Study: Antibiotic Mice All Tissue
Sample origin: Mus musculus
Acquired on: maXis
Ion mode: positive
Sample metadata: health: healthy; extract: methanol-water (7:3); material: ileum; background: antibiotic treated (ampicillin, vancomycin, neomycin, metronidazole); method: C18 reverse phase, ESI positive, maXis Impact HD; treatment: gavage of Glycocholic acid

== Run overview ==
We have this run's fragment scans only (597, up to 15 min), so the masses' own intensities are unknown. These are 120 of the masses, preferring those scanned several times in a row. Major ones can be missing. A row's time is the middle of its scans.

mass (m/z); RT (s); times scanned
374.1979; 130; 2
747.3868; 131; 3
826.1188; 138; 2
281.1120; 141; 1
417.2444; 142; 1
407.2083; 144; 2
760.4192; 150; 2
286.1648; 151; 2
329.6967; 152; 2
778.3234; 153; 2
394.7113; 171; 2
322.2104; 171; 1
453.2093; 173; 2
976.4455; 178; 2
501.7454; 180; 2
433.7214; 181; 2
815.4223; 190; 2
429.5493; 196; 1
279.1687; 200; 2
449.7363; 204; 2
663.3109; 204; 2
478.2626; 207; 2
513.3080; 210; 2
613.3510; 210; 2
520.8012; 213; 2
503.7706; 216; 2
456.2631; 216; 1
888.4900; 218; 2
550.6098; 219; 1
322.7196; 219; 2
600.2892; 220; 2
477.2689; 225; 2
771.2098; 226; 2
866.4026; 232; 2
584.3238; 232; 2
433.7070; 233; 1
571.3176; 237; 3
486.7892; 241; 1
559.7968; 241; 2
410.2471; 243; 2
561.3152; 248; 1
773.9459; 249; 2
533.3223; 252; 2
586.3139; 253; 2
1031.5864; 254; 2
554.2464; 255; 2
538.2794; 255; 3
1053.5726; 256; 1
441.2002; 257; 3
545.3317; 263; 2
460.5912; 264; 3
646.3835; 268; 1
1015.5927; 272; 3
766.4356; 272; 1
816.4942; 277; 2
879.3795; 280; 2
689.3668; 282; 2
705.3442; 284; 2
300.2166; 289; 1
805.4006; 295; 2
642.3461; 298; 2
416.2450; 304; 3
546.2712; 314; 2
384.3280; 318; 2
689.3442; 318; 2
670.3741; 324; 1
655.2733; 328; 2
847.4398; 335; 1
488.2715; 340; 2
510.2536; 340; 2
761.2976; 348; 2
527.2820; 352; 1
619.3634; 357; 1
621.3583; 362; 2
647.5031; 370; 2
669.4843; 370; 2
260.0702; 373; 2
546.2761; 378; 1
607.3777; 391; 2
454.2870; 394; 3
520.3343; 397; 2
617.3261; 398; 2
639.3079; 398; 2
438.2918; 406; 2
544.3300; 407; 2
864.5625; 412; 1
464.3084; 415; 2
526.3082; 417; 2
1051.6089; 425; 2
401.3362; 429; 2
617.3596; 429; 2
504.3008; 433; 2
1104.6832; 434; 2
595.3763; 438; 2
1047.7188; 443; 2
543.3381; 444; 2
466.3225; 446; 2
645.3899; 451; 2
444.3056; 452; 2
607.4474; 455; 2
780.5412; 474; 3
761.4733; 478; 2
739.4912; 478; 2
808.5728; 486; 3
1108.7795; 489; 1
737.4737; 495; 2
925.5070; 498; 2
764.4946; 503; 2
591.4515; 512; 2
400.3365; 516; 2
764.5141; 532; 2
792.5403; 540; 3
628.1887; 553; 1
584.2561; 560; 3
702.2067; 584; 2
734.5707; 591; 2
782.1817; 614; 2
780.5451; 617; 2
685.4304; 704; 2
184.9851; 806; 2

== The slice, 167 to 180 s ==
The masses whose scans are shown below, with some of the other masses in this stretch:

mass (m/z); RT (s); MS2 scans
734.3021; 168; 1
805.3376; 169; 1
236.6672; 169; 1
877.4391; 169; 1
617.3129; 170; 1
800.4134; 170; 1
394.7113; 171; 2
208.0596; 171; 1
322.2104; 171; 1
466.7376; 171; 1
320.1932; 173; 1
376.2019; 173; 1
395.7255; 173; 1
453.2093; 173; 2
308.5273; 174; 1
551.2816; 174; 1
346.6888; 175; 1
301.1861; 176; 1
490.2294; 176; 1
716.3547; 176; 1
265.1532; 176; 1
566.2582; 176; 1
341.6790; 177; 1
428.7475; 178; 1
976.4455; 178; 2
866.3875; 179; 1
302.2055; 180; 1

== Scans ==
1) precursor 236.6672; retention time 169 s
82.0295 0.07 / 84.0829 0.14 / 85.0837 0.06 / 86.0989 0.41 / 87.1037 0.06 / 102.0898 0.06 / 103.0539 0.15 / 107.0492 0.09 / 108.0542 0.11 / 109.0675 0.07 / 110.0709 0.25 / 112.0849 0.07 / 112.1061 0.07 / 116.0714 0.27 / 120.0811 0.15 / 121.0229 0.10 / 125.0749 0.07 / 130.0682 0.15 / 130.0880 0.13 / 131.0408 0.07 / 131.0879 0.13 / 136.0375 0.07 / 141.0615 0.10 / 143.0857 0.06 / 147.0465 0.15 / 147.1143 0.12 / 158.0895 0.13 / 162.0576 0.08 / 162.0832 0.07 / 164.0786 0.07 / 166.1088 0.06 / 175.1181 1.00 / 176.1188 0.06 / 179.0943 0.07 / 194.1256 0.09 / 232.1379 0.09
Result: No annotation.

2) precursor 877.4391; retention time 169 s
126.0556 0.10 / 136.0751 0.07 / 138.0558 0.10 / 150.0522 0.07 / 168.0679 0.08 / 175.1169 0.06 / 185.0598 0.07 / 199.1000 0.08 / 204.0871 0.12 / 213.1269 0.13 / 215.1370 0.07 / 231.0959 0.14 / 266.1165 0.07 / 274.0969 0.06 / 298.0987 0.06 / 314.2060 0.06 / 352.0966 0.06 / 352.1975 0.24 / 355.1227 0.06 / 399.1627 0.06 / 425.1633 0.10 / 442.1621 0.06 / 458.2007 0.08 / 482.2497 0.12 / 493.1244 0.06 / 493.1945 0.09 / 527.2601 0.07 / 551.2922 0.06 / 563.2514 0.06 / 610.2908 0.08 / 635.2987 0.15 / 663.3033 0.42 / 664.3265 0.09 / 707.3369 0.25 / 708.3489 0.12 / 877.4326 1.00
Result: Small ions: 138.0558 C7H8NO2+, 126.0556 C6H8NO2+.

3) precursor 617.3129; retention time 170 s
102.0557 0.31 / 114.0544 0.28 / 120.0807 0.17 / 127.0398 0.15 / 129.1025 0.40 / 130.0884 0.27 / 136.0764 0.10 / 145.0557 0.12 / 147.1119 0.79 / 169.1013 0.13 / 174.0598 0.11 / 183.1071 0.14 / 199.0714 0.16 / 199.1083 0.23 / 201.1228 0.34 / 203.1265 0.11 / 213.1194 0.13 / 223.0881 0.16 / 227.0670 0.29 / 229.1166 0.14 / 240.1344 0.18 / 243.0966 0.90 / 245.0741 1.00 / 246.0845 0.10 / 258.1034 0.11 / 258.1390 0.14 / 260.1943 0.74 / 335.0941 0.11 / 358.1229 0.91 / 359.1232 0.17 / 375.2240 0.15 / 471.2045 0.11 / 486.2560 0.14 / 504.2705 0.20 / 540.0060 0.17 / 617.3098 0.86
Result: C26H45N6O11+; most likely C26H44N6O11 as [M+H]+. No structure assigned.

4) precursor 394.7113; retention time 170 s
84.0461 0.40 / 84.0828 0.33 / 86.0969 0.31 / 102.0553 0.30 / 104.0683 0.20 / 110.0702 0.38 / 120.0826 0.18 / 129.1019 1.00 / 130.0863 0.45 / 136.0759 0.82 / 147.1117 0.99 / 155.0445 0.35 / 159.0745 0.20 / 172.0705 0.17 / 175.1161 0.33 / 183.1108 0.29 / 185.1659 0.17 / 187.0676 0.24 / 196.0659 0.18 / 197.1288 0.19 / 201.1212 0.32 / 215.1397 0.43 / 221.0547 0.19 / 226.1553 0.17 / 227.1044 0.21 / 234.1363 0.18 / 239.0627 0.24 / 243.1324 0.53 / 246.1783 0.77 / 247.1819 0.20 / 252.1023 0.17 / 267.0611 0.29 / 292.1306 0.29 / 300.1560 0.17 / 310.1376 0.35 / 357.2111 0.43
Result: Small ions: 172.0705 C6H10N3O3+, 147.1117 C6H15N2O2+, 102.0553 C4H8NO2+, 86.0969 C5H12N+. Possible markers: 86.0969 (leucine or isoleucine immonium).

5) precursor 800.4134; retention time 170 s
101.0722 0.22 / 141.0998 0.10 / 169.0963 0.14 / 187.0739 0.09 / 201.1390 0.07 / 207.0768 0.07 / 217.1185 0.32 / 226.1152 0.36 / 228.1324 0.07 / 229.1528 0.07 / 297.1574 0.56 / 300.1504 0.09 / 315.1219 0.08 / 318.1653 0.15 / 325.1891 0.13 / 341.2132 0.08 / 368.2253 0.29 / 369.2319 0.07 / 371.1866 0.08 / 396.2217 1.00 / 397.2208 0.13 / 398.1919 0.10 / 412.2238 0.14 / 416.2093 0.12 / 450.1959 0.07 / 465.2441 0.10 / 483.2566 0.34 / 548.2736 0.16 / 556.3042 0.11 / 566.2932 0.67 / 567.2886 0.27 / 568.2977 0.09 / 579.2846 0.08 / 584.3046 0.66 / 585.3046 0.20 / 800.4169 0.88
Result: Fragments: 341.2132 C11H29N6O6+, 201.1390 C13H17N2+, 187.0739 C12H11O2+, 169.0963 C8H13N2O2+. Tentative composition C34H58N9O13+.

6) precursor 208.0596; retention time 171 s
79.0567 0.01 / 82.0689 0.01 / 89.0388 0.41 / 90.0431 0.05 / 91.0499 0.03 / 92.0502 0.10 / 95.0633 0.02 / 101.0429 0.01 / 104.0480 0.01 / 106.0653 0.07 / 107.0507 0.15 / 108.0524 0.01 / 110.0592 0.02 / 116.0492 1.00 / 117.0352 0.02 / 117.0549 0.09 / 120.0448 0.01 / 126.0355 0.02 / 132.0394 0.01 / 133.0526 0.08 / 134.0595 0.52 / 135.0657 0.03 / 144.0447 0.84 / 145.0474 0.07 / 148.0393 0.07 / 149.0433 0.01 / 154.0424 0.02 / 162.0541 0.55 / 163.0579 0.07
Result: C10H10NO4+; most likely C10H9NO4 as [M+H]+. No structure assigned. Likely class: Indoles and derivatives. This scan alone may not settle the call.
Ranked candidates for C10H9NO4 [M+H]+: 2-(7-hydroxy-2-oxo-1,3-dihydroindol-3-yl)acetic acid, O=C(O)CC1C(=O)Nc2c(O)cccc21 12% | 2-(6-hydroxy-2-oxo-1,3-dihydroindol-3-yl)acetic acid, O=C(O)CC1C(=O)Nc2cc(O)ccc21 4% | 2-(5-hydroxy-2-oxo-1,3-dihydroindol-3-yl)acetic acid, O=C(O)CC1C(=O)Nc2ccc(O)cc21 (in silico) 3% | other 81%

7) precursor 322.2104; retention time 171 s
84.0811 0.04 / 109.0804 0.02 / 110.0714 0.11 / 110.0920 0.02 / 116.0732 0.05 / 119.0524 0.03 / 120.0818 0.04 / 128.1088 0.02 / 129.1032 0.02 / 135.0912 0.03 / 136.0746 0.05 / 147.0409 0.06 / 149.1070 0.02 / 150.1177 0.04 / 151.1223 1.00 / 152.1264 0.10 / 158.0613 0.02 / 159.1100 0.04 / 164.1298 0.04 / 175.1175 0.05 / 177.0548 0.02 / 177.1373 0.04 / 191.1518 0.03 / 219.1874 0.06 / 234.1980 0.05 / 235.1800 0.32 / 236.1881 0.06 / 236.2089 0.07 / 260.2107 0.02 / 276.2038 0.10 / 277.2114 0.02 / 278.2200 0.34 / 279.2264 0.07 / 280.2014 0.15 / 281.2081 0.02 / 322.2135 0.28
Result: Tentative composition C17H28N3O3+. This scan alone may not settle the call.

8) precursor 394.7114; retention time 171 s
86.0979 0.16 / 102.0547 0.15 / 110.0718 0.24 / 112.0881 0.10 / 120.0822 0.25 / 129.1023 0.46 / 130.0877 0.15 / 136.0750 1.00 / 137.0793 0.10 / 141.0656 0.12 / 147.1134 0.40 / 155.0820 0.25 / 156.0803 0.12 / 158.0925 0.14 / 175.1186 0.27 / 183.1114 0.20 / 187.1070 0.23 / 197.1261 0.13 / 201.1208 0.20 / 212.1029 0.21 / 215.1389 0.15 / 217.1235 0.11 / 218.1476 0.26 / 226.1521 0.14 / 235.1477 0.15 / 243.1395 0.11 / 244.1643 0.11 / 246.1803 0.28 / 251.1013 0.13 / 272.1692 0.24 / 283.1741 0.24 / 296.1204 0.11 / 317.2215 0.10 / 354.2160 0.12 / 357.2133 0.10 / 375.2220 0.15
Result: Small ions: 156.0803 C11H10N+, 102.0547 C4H8NO2+.

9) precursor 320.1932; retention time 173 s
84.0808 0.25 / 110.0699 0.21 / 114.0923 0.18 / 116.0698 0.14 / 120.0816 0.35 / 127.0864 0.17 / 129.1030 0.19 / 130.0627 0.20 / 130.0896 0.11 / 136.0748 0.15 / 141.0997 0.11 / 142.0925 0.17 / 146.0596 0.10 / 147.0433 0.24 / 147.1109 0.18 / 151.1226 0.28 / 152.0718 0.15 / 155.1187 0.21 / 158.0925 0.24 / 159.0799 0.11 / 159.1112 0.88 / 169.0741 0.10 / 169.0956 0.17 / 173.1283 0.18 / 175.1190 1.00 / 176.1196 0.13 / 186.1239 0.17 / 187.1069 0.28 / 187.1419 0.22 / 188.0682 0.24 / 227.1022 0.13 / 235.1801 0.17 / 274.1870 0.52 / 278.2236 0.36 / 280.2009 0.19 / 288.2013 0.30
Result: Tentative formulas, best first: C12H26N5O5+, score 0.32. Losses from the precursor: CH2O2 to 274.1870. Small ions: 155.1187 C8H15N2O+, 151.1226 C9H15N2+, 129.1030 C6H13N2O+, 114.0923 C6H12NO+, 84.0808 C5H10N+. Possible markers: 84.0808 (lysine or pipecolate immonium).

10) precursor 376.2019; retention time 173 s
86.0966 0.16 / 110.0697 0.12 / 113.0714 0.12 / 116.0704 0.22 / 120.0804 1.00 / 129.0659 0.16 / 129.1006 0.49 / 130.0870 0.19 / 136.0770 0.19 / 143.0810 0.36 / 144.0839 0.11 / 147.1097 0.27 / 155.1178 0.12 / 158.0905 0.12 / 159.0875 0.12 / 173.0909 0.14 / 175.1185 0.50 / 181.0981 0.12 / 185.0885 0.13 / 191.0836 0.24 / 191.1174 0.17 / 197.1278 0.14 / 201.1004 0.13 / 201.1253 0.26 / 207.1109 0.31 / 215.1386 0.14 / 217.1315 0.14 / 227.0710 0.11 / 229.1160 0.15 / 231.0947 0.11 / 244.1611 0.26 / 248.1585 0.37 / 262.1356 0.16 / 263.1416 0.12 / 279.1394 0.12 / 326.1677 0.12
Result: Losses from the precursor: C5H8O4 to 244.1611. Small ions: 130.0870 C6H12NO2+, 116.0704 C5H10NO2+, 113.0714 C5H9N2O+, 86.0966 C5H12N+. Possible markers: 86.0966 (leucine or isoleucine immonium).

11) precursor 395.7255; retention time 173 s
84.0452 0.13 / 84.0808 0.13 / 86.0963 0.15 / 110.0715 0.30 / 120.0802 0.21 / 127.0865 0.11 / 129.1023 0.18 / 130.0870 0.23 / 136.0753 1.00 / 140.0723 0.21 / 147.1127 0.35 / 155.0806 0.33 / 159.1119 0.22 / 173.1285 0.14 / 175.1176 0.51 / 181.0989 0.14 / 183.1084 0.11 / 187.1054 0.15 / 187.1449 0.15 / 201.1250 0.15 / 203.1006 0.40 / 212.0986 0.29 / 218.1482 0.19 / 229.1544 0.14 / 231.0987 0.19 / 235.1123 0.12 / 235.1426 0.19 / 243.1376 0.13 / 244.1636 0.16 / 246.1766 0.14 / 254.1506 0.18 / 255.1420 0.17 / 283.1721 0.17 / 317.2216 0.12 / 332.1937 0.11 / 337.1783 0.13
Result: Small ions: 130.0870 C6H12NO2+, 86.0963 C5H12N+, 84.0808 C5H10N+, 84.0452 C4H6NO+.

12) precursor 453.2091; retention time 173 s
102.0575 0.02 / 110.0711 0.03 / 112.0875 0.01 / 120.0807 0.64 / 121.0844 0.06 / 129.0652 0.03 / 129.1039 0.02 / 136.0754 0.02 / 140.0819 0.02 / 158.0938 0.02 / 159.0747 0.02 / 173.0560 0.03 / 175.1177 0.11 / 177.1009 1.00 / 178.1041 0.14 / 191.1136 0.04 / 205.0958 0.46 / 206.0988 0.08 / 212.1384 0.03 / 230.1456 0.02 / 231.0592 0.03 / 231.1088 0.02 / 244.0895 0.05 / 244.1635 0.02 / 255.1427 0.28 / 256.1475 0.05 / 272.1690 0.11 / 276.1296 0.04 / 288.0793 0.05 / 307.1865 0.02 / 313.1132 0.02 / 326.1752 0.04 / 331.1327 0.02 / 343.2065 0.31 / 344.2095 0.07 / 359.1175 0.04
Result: Tentative composition C24H29N4O5+. This scan alone may not settle the call.

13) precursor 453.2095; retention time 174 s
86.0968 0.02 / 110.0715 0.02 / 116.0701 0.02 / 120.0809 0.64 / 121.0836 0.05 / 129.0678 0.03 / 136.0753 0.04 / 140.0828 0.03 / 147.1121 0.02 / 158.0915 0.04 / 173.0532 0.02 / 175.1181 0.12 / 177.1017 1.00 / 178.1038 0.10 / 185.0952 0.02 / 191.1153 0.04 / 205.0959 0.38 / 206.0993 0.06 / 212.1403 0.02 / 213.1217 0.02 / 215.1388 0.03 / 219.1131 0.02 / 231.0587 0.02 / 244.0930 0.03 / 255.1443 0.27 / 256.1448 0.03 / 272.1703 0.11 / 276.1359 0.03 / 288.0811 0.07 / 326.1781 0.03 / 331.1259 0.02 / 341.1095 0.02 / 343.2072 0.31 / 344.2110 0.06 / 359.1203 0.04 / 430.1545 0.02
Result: Tentative composition C24H29N4O5+. This scan alone may not settle the call.

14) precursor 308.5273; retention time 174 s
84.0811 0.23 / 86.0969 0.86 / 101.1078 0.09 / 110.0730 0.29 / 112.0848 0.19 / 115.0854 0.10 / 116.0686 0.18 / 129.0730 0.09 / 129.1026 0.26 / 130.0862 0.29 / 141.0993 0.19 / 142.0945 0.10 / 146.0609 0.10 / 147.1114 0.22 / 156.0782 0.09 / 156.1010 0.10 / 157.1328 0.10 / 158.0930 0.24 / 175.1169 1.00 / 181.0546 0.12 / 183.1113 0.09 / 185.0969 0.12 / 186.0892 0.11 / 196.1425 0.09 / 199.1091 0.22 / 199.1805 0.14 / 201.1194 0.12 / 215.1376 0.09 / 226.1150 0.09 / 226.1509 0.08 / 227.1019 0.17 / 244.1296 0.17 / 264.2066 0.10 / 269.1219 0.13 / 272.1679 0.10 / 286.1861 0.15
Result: Small ions: 101.1078 C5H13N2+, 86.0969 C5H12N+, 84.0811 C5H10N+. Possible markers: 86.0969 (leucine or isoleucine immonium), 84.0811 (lysine or pipecolate immonium).

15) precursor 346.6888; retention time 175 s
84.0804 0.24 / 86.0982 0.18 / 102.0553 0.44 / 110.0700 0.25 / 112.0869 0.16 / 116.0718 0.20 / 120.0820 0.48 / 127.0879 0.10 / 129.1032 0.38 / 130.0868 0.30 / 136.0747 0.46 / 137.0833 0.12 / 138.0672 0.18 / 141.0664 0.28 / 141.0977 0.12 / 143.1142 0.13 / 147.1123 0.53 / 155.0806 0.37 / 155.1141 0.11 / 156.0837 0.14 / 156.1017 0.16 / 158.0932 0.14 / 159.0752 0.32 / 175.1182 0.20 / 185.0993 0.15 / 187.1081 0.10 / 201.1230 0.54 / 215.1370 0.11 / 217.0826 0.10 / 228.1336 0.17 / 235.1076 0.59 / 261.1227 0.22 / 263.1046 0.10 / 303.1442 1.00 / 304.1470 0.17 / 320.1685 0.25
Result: Small ions: 130.0868 C6H12NO2+, 129.1032 C6H13N2O+, 102.0553 C4H8NO2+, 84.0804 C5H10N+. Possible markers: 84.0804 (lysine or pipecolate immonium).

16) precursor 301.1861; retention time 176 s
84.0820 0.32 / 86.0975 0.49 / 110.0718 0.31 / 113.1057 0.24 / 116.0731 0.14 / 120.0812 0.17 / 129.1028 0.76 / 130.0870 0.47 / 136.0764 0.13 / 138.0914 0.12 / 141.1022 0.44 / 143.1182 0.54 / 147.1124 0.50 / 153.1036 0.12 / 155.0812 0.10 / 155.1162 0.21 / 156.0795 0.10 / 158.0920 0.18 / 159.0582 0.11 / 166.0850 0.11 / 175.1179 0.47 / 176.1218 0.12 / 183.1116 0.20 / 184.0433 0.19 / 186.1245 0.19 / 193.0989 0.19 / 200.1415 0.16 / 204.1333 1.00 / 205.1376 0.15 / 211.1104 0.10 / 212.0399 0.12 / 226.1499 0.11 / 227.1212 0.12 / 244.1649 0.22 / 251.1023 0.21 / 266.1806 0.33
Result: Tentative formulas, best first: C13H25N4O4+, score 0.14. Small ions: 143.1182 C7H15N2O+, 136.0764 C8H10NO+, 130.0870 C6H12NO2+, 129.1028 C6H13N2O+.

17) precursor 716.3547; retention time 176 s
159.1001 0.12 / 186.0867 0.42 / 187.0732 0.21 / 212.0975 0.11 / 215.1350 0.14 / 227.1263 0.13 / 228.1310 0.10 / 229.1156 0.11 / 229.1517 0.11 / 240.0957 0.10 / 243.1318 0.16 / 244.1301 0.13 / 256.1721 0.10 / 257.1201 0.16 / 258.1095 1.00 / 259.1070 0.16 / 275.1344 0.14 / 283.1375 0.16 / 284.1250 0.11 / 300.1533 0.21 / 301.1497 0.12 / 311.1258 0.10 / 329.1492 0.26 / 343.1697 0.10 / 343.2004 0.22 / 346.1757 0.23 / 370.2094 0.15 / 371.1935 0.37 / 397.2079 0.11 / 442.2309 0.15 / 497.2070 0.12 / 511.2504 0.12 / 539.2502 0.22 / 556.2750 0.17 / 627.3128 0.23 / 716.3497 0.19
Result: Tentative formulas, best first: C41H54N3O4S2+, score 0.24.

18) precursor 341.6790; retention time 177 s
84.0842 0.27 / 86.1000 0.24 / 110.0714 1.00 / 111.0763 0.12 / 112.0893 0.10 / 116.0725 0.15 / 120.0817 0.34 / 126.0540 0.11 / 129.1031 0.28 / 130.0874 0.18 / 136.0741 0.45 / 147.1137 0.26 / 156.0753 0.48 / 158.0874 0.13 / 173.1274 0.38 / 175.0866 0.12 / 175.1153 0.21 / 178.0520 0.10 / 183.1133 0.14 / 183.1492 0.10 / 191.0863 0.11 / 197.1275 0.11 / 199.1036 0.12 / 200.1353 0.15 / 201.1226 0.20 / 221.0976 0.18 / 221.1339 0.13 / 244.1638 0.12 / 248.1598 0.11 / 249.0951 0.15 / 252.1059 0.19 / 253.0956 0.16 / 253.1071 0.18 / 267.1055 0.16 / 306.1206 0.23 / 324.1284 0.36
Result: Small ions: 129.1031 C6H13N2O+.

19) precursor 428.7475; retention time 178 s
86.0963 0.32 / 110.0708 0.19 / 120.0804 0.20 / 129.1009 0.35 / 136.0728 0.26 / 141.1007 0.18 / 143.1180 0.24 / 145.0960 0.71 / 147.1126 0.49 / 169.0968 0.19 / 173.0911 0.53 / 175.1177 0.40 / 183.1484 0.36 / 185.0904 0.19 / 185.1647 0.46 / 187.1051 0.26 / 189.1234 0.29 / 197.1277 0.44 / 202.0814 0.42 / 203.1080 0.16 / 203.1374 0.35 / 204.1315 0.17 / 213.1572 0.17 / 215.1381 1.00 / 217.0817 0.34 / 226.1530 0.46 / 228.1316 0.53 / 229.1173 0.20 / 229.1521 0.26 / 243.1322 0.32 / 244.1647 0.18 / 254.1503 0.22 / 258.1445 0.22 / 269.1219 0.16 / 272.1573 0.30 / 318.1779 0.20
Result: Small ions: 145.0960 C6H13N2O2+, 86.0963 C5H12N+. Possible markers: 86.0963 (leucine or isoleucine immonium).

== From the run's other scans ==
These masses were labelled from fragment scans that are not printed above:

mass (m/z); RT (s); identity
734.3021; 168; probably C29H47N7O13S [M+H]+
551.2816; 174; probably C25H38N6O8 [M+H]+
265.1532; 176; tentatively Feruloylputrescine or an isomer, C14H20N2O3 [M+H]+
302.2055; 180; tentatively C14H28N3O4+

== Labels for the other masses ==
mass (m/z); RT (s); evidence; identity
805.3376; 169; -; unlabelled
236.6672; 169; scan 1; unlabelled
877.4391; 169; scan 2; unlabelled
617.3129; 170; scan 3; probably C26H44N6O11 [M+H]+
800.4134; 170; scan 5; tentatively C34H58N9O13+
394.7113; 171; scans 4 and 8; unlabelled
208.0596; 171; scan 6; probably C10H9NO4 [M+H]+
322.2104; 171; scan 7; tentatively C17H28N3O3+
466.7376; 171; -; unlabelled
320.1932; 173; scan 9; unlabelled
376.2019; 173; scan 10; unlabelled
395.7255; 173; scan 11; unlabelled
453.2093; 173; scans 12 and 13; tentatively C24H29N4O5+
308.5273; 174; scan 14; unlabelled
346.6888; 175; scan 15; unlabelled
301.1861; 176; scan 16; unlabelled
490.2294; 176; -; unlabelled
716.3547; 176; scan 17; unlabelled
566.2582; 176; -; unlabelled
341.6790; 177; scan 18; unlabelled
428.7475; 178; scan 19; unlabelled
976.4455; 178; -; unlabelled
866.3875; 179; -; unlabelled